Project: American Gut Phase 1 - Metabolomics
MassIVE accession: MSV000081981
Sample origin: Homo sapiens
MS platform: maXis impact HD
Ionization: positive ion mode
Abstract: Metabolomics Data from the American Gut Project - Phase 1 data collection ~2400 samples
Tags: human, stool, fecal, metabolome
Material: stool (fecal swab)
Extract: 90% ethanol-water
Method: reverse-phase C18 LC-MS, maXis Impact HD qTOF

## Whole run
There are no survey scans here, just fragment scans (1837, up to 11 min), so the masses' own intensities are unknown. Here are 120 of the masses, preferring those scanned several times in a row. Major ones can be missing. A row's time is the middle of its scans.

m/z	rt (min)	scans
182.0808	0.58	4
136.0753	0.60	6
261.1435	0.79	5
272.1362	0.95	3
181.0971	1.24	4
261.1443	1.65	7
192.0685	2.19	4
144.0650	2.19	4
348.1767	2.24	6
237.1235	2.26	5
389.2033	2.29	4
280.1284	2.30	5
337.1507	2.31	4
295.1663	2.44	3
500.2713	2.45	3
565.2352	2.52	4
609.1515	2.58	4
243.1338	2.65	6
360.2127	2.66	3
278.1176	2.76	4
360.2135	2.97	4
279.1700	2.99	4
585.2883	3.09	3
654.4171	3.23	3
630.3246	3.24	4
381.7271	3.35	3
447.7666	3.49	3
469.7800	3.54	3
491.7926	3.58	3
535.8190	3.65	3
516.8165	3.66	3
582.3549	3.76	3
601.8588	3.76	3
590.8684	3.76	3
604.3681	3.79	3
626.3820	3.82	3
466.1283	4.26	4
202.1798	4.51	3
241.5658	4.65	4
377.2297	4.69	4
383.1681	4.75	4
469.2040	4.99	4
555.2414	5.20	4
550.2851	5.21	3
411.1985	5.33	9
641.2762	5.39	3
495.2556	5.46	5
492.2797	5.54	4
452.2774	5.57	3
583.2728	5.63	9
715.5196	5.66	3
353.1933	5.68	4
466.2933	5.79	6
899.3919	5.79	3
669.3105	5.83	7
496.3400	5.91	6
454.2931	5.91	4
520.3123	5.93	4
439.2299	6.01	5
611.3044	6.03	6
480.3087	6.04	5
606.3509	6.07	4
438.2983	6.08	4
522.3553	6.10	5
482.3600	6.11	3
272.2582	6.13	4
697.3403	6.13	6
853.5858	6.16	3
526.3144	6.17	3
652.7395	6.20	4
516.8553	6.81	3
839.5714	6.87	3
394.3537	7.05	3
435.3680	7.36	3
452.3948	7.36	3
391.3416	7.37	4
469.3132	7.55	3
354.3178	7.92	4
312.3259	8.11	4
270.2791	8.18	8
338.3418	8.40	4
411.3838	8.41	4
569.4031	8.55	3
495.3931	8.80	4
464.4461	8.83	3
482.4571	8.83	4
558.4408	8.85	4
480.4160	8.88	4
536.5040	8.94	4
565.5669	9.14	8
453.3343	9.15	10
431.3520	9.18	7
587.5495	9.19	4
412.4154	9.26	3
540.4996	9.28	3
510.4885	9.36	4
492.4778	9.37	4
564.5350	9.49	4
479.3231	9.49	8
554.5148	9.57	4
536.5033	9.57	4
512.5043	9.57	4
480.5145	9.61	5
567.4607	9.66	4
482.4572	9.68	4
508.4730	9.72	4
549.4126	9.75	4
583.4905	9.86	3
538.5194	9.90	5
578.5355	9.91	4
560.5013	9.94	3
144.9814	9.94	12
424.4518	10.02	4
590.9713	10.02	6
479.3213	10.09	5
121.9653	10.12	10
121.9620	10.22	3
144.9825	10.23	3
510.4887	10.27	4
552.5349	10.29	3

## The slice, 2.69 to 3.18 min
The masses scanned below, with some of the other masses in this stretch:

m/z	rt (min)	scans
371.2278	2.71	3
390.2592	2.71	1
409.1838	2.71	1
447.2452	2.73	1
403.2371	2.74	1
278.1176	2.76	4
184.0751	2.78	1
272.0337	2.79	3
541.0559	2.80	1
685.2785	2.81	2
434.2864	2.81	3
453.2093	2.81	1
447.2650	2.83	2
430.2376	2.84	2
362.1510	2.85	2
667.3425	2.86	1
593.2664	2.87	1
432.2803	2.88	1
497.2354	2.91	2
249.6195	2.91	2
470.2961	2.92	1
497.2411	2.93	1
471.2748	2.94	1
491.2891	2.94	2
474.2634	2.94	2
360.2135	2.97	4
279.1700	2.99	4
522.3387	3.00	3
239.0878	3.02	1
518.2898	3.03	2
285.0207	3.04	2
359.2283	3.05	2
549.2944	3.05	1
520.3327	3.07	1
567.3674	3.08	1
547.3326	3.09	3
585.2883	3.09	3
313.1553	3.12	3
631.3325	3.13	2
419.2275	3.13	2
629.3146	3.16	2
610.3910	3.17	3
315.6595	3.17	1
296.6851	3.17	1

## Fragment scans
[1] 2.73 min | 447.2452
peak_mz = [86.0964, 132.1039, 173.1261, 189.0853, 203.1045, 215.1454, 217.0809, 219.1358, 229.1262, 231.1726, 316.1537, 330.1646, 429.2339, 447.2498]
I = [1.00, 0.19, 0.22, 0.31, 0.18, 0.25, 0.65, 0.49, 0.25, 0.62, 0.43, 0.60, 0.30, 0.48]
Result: Tentative composition C19H35N4O8+.
Fragment ions: 86.0964 C5H12N+; 189.0853 C7H13N2O4+; 203.1045 C11H13N3O+•; 217.0809 C8H13N2O5+; 219.1358 C12H17N3O+•; 231.1726 C16H23O+; 316.1537 C18H22NO4+; 330.1646 C14H24N3O6+; 429.2339 C19H33N4O7+

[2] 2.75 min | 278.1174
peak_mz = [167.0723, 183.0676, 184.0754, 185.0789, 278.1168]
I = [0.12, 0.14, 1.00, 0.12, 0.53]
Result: Best formula C18H15NO2 as [M+H]+; not identified further.
Fragment ions: 167.0723 C12H9N+•; 183.0676 C12H9NO+•; 184.0754 C12H10NO+; 278.1168 C18H16NO2+ precursor

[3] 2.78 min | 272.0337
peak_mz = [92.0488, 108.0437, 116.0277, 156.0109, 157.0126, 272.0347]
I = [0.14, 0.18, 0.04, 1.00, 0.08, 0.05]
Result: Formula candidates: C9H10N3O5S+, score 0.84. The first would be C9H9N3O5S as [M+H]+. Under C9H10N3O5S+: peaks explained: 156.0109 C6H6NO2S+, 116.0277 C3H6N3S+, 108.0437 C6H6NO+, 92.0488 C6H6N+.

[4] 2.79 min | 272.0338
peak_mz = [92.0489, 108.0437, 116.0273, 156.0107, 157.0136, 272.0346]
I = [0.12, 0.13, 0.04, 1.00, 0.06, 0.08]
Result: Formula candidates: C9H10N3O5S+, score 0.85. The first would be C9H9N3O5S as [M+H]+. Under C9H10N3O5S+: assigned product ions: 156.0107 C6H6NO2S+, 116.0273 C3H6N3S+, 108.0437 C6H6NO+, 92.0489 C6H6N+.

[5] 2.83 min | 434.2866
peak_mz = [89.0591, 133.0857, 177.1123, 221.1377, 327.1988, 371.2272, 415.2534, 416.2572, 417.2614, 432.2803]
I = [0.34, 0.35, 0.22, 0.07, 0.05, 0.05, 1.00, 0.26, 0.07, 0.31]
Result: Small ions: 133.0857 C6H13O3+, 89.0591 C4H9O2+. Commonly read as 133.0857 (polyethylene glycol unit), 89.0591 (polyethylene glycol unit), though other structures fit.

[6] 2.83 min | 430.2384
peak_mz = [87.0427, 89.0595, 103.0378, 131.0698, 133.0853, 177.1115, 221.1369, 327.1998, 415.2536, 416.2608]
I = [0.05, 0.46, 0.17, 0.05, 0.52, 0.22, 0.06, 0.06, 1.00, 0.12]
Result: Small ions: 103.0378 C4H7O3+, 89.0595 C4H9O2+. Commonly read as 89.0595 (polyethylene glycol unit), though other structures fit.

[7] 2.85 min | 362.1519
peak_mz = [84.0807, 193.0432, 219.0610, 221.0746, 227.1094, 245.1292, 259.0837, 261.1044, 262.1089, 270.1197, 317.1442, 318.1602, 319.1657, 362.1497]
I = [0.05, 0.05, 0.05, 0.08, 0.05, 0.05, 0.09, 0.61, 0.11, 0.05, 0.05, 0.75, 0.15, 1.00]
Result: [M+H]+ of C18H20FN3O4, probably Levofloxacin, CC1COc2c(N3CCN(C)CC3)c(F)cc3c(=O)c(C(=O)O)cn1c23. Likely class: Quinolines and derivatives.
Candidates for C18H20FN3O4 [M+H]+, with the chance of each: Levofloxacin, CC1COc2c(N3CCN(C)CC3)c(F)cc3c(=O)c(C(=O)O)cn1c23, p=0.85; not listed, p=0.15
Fragment ions: 84.0807 C5H10N+; 219.0610 C16H8F+; 221.0746 C16H10F+; 259.0837 C14H13NO4+•; 318.1602 C17H21FN3O2+; 362.1497 C18H21FN3O4+ precursor

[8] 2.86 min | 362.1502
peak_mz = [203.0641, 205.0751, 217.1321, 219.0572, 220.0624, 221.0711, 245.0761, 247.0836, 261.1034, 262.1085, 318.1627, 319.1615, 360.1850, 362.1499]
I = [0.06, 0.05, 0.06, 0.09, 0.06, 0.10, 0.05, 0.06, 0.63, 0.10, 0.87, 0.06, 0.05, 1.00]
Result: [M+H]+ of C18H20FN3O4, probably Levofloxacin, CC1COc2c(N3CCN(C)CC3)c(F)cc3c(=O)c(C(=O)O)cn1c23.

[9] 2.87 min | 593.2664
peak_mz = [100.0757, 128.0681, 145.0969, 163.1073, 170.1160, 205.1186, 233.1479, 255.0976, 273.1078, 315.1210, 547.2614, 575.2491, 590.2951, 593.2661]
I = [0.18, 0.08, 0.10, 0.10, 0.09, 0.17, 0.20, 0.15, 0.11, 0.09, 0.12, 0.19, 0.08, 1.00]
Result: Neutral losses: CH2O2 to 547.2614. Small ions: 100.0757 C5H10NO+.

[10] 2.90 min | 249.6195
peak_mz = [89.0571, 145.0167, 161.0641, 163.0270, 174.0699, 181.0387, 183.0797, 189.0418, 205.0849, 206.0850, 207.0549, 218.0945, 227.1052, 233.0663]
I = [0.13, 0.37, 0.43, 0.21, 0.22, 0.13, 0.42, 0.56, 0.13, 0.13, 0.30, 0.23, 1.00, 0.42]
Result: Unknown.

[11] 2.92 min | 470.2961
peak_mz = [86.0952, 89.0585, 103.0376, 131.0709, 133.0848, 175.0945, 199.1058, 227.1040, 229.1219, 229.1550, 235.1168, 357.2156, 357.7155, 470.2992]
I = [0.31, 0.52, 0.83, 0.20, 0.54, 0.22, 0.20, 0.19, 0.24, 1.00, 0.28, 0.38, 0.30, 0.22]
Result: Small ions: 89.0585 C4H9O2+, 86.0952 C5H12N+. Commonly read as 89.0585 (polyethylene glycol unit), 86.0952 (leucine or isoleucine immonium), though other structures fit.

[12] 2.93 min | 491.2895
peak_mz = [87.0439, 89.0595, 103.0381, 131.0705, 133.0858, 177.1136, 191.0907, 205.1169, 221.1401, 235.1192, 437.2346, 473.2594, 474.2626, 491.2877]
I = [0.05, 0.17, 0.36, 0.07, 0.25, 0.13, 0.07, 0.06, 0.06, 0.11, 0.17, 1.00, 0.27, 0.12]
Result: Tentative composition C28H44O5P+. The call may need more than this one scan.

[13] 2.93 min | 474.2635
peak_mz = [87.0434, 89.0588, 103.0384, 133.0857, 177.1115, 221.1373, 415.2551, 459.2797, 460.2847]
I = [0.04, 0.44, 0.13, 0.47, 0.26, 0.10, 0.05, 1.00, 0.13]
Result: Small ions: 133.0857 C6H13O3+, 103.0384 C4H7O3+, 89.0588 C4H9O2+. Commonly read as 133.0857 (polyethylene glycol unit), 89.0588 (polyethylene glycol unit), though other structures fit.

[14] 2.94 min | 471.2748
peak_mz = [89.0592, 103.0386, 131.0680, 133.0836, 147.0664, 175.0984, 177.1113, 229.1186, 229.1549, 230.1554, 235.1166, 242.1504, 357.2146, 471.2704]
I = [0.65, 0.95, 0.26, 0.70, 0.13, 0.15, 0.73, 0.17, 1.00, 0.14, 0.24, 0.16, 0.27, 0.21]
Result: Small ions: 103.0386 C4H7O3+, 89.0592 C4H9O2+. Commonly read as 89.0592 (polyethylene glycol unit), though other structures fit.

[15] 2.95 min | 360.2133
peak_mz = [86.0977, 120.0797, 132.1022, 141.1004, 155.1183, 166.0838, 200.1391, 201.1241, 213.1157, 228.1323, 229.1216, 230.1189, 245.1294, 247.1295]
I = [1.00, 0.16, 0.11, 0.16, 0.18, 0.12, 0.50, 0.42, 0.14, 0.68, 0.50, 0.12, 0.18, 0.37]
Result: Ion C16H30N3O6+, likely [M+H]+ of C16H29N3O6; structure open. This scan alone may not settle the call.
Candidates for C16H29N3O6 [M+H]+, with the chance of each: Leu-Asp-Leu, CC(C)CC(N)C(=O)NC(CC(=O)O)C(=O)NC(CC(C)C)C(=O)O, p=0.17; Ile-Asp-Leu, CCC(C)C(N)C(=O)NC(CC(=O)O)C(=O)NC(CC(C)C)C(=O)O, p=0.06; Ile-Asp-Ile, CCC(C)C(N)C(=O)NC(CC(=O)O)C(=O)NC(C(=O)O)C(C)CC, p=0.05; Leu-Asp-Ile, CCC(C)C(NC(=O)C(CC(=O)O)NC(=O)C(N)CC(C)C)C(=O)O, p=0.05; Asp-Ile-Leu, CCC(C)C(NC(=O)C(N)CC(=O)O)C(=O)NC(CC(C)C)C(=O)O, p=0.05; not listed, p=0.62
Fragment ions: 120.0797 C8H10N+; 132.1022 C6H14NO2+; 155.1183 C8H15N2O+; 200.1391 C9H18N3O2+; 228.1323 C10H18N3O3+; 229.1216 C15H17O2+; 247.1295 C10H19N2O5+

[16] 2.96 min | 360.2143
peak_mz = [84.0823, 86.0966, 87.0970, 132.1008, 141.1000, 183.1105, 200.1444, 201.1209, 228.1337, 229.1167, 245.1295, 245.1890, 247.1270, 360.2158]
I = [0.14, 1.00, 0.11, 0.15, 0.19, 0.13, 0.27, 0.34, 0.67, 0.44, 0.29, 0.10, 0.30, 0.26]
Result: Ion C16H30N3O6+, likely [M+H]+ of C16H29N3O6; structure open. This scan alone may not settle the call.
Candidates for C16H29N3O6 [M+H]+, with the chance of each: Leu-Asp-Leu, CC(C)CC(N)C(=O)NC(CC(=O)O)C(=O)NC(CC(C)C)C(=O)O, p=0.17; Ile-Asp-Leu, CCC(C)C(N)C(=O)NC(CC(=O)O)C(=O)NC(CC(C)C)C(=O)O, p=0.06; Ile-Asp-Ile, CCC(C)C(N)C(=O)NC(CC(=O)O)C(=O)NC(C(=O)O)C(C)CC, p=0.05; Leu-Asp-Ile, CCC(C)C(NC(=O)C(CC(=O)O)NC(=O)C(N)CC(C)C)C(=O)O, p=0.05; Asp-Ile-Leu, CCC(C)C(NC(=O)C(N)CC(=O)O)C(=O)NC(CC(C)C)C(=O)O, p=0.05; not listed, p=0.62
Fragment ions: 86.0966 C5H12N+; 132.1008 C6H14NO2+; 228.1337 C10H18N3O3+; 229.1167 C10H17N2O4+; 245.1890 C15H23N3+•; 247.1270 C10H19N2O5+; 360.2158 C16H30N3O6+ precursor

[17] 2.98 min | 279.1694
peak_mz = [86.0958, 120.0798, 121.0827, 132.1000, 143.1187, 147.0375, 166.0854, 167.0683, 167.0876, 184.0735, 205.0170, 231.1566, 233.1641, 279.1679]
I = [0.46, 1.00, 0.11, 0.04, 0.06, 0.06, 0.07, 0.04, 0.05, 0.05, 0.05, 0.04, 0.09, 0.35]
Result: Ion C15H23N2O3+, likely [M+H]+ of C15H22N2O3; structure open. This scan alone may not settle the call.
Fragment ions: 86.0958 C5H12N+; 120.0798 C8H10N+; 166.0854 C9H12NO2+; 233.1641 C14H21N2O+; 279.1679 C15H23N2O3+ precursor

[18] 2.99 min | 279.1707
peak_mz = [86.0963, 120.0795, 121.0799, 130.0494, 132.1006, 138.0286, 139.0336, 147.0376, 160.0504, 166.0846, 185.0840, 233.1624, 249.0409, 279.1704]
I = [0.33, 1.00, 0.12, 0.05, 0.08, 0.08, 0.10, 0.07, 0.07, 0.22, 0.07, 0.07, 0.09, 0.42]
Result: Ion C15H23N2O3+, likely [M+H]+ of C15H22N2O3; structure open. This scan alone may not settle the call.
Fragment ions: 86.0963 C5H12N+; 120.0795 C8H10N+; 130.0494 C5H8NO3+; 132.1006 C6H14NO2+; 279.1704 C15H23N2O3+ precursor

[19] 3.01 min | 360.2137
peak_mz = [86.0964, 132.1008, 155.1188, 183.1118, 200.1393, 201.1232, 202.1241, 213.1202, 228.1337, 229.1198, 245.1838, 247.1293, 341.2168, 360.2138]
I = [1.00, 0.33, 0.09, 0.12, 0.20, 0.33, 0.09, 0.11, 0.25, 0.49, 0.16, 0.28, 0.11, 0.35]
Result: Tentative composition C16H30N3O6+.
Candidates for C16H29N3O6 [M+H]+, with the chance of each: Leu-Asp-Leu, CC(C)CC(N)C(=O)NC(CC(=O)O)C(=O)NC(CC(C)C)C(=O)O, p=0.05; Leu-Asp-Ile, CCC(C)C(NC(=O)C(CC(=O)O)NC(=O)C(N)CC(C)C)C(=O)O, p=0.04; Ile-Asp-Leu, CCC(C)C(N)C(=O)NC(CC(=O)O)C(=O)NC(CC(C)C)C(=O)O, p=0.03; not listed, p=0.88
Fragment ions: 86.0964 C5H12N+; 132.1008 C6H14NO2+; 183.1118 C9H15N2O2+; 200.1393 C9H18N3O2+; 201.1232 C9H17N2O3+; 228.1337 C10H18N3O3+; 229.1198 C13H15N3O+•; 245.1838 C12H25N2O3+; 247.1293 C10H19N2O5+; 360.2138 C16H30N3O6+ precursor

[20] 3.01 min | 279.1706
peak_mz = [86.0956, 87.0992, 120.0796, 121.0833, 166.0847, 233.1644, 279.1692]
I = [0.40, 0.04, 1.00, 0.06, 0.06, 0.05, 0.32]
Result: Tentatively H-Phe-Leu-OH, CC(C)CC(NC(=O)C(N)Cc1ccccc1)C(=O)O or a related isomer (C15H22N2O3, [M+H]+). Likely class: Carboxylic acids and derivatives.
Fragment ions: 86.0956 C5H12N+; 120.0796 C8H10N+; 166.0847 C9H12NO2+; 233.1644 C14H21N2O+; 279.1692 C15H23N2O3+ precursor

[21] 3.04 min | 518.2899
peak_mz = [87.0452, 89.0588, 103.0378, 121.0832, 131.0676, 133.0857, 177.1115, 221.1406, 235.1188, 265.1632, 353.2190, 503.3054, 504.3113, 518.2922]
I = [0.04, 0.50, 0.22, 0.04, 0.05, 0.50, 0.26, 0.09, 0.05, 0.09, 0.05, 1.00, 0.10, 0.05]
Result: Small ions: 133.0857 C6H13O3+, 103.0378 C4H7O3+, 89.0588 C4H9O2+. Commonly read as 133.0857 (polyethylene glycol unit), 89.0588 (polyethylene glycol unit), though other structures fit.

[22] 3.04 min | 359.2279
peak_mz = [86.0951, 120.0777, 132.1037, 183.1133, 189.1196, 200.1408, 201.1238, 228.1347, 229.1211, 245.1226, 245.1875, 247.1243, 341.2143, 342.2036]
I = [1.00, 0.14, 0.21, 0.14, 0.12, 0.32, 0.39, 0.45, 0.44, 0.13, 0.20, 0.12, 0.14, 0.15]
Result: Tentative composition C16H31N4O5+.
Candidates for C16H30N4O5 [M+H]+, with the chance of each: Leu-Asn-Ile, CCC(C)C(NC(=O)C(CC(N)=O)NC(=O)C(N)CC(C)C)C(=O)O, p=0.10; Leu-Asn-Leu, CC(C)CC(N)C(=O)NC(CC(N)=O)C(=O)NC(CC(C)C)C(=O)O, p=0.08; Ile-Asn-Ile, CCC(C)C(N)C(=O)NC(CC(N)=O)C(=O)NC(C(=O)O)C(C)CC, p=0.07; Asn-Ile-Ile, CCC(C)C(NC(=O)C(NC(=O)C(N)CC(N)=O)C(C)CC)C(=O)O, p=0.05; Ile-Asn-Leu, CCC(C)C(N)C(=O)NC(CC(N)=O)C(=O)NC(CC(C)C)C(=O)O, p=0.05; not listed, p=0.65
Fragment ions: 183.1133 C9H15N2O2+; 201.1238 C9H17N2O3+; 245.1226 C9H17N4O4+; 245.1875 C15H23N3+•

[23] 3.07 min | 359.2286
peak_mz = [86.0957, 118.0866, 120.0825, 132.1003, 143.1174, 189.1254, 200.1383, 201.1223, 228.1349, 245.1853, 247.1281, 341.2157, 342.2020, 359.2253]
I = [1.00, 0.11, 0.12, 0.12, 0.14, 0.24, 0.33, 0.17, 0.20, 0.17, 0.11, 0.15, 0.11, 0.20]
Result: Tentative composition C16H31N4O5+.
Fragment ions: 86.0957 C5H12N+; 118.0866 C5H12NO2+; 143.1174 C7H15N2O+; 189.1254 C11H15N3+•; 200.1383 C9H18N3O2+; 201.1223 C9H17N2O3+; 245.1853 C12H25N2O3+; 247.1281 C10H19N2O5+; 341.2157 C16H29N4O4+; 342.2020 C16H28N3O5+; 359.2253 C16H31N4O5+ precursor

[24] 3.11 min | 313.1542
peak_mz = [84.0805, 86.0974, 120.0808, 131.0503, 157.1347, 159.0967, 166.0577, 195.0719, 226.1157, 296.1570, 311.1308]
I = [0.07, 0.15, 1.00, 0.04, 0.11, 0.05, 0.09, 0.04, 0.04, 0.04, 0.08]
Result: Ion C18H21N2O3+, likely [M+H]+ of C18H20N2O3; structure open. Likely class: Carboxylic acids and derivatives.
Candidates for C18H20N2O3 [M+H]+, with the chance of each: Phe-Phe, NC(Cc1ccccc1)C(=O)NC(Cc1ccccc1)C(=O)O, p=0.35; Cc1ccc(NC(=O)NC(Cc2ccccc2)C(=O)O)cc1C, p=0.03; not listed, p=0.62
Fragment ions: 84.0805 C5H10N+; 120.0808 C8H10N+

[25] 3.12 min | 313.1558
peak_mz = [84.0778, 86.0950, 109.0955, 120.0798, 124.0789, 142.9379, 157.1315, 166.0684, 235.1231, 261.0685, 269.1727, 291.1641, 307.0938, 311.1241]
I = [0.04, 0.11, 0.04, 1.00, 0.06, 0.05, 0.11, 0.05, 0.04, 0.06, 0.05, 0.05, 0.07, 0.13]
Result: Ion C18H21N2O3+, likely [M+H]+ of C18H20N2O3; structure open. Likely class: Carboxylic acids and derivatives.
Candidates for C18H20N2O3 [M+H]+, with the chance of each: Phe-Phe, NC(Cc1ccccc1)C(=O)NC(Cc1ccccc1)C(=O)O, p=0.35; not listed, p=0.65
Fragment ions: 120.0798 C8H10N+; 235.1231 C16H15N2+

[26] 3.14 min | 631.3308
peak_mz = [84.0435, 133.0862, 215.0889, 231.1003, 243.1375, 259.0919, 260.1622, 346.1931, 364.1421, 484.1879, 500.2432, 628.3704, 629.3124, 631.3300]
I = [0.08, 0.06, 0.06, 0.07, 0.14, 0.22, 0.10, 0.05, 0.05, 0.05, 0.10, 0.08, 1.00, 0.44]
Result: Small ions: 133.0862 C6H13O3+, 84.0435 C4H6NO+.

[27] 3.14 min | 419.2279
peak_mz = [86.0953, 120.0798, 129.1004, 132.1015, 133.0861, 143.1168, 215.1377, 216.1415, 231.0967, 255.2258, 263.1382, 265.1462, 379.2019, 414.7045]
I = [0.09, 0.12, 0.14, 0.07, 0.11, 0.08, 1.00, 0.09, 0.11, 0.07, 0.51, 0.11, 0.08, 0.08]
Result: Small ions: 133.0861 C6H13O3+, 120.0798 C8H10N+, 86.0953 C5H12N+.

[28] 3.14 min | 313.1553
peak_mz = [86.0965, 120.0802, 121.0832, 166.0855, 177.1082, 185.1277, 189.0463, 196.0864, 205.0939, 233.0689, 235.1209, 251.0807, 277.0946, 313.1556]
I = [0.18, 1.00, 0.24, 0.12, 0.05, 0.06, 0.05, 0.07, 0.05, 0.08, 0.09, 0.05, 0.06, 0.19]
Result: Tentatively Phe-Phe, NC(Cc1ccccc1)C(=O)NC(Cc1ccccc1)C(=O)O or a related isomer (C18H20N2O3, [M+H]+). Likely class: Carboxylic acids and derivatives.
Fragment ions: 86.0965 C5H12N+; 120.0802 C8H10N+; 166.0855 C9H12NO2+; 233.0689 C15H9N2O+; 235.1209 C16H15N2+; 251.0807 C15H11N2O2+; 313.1556 C18H21N2O3+ precursor

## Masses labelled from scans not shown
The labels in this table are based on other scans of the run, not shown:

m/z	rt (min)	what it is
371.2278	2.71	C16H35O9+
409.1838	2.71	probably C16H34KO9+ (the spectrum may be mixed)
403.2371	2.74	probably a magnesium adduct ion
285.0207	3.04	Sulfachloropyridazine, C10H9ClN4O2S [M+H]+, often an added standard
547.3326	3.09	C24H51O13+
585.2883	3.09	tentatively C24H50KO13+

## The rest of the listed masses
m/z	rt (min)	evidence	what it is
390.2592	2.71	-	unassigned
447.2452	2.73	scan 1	tentatively C19H35N4O8+
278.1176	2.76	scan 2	probably C18H15NO2 [M+H]+
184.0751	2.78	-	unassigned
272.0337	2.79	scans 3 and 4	unassigned
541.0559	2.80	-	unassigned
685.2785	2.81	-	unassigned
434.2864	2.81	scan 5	unassigned
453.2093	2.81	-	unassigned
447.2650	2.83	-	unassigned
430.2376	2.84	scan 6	unassigned
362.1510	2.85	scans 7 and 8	likely Levofloxacin, C18H20FN3O4 [M+H]+
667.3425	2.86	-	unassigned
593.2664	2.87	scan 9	unassigned
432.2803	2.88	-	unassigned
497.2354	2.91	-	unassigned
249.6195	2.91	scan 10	unassigned
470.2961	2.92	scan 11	unassigned
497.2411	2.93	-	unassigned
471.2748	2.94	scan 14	unassigned
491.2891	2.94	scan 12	tentatively C28H44O5P+
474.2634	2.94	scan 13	unassigned
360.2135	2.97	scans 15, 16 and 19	probably C16H29N3O6 [M+H]+
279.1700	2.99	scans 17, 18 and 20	tentatively H-Phe-Leu-OH or an isomer, C15H22N2O3 [M+H]+
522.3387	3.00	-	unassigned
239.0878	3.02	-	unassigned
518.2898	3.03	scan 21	unassigned
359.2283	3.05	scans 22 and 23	tentatively C16H31N4O5+
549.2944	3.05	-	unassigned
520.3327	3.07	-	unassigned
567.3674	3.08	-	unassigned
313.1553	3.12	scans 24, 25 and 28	tentatively Phe-Phe or an isomer, C18H20N2O3 [M+H]+
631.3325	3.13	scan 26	unassigned
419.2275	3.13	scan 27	unassigned
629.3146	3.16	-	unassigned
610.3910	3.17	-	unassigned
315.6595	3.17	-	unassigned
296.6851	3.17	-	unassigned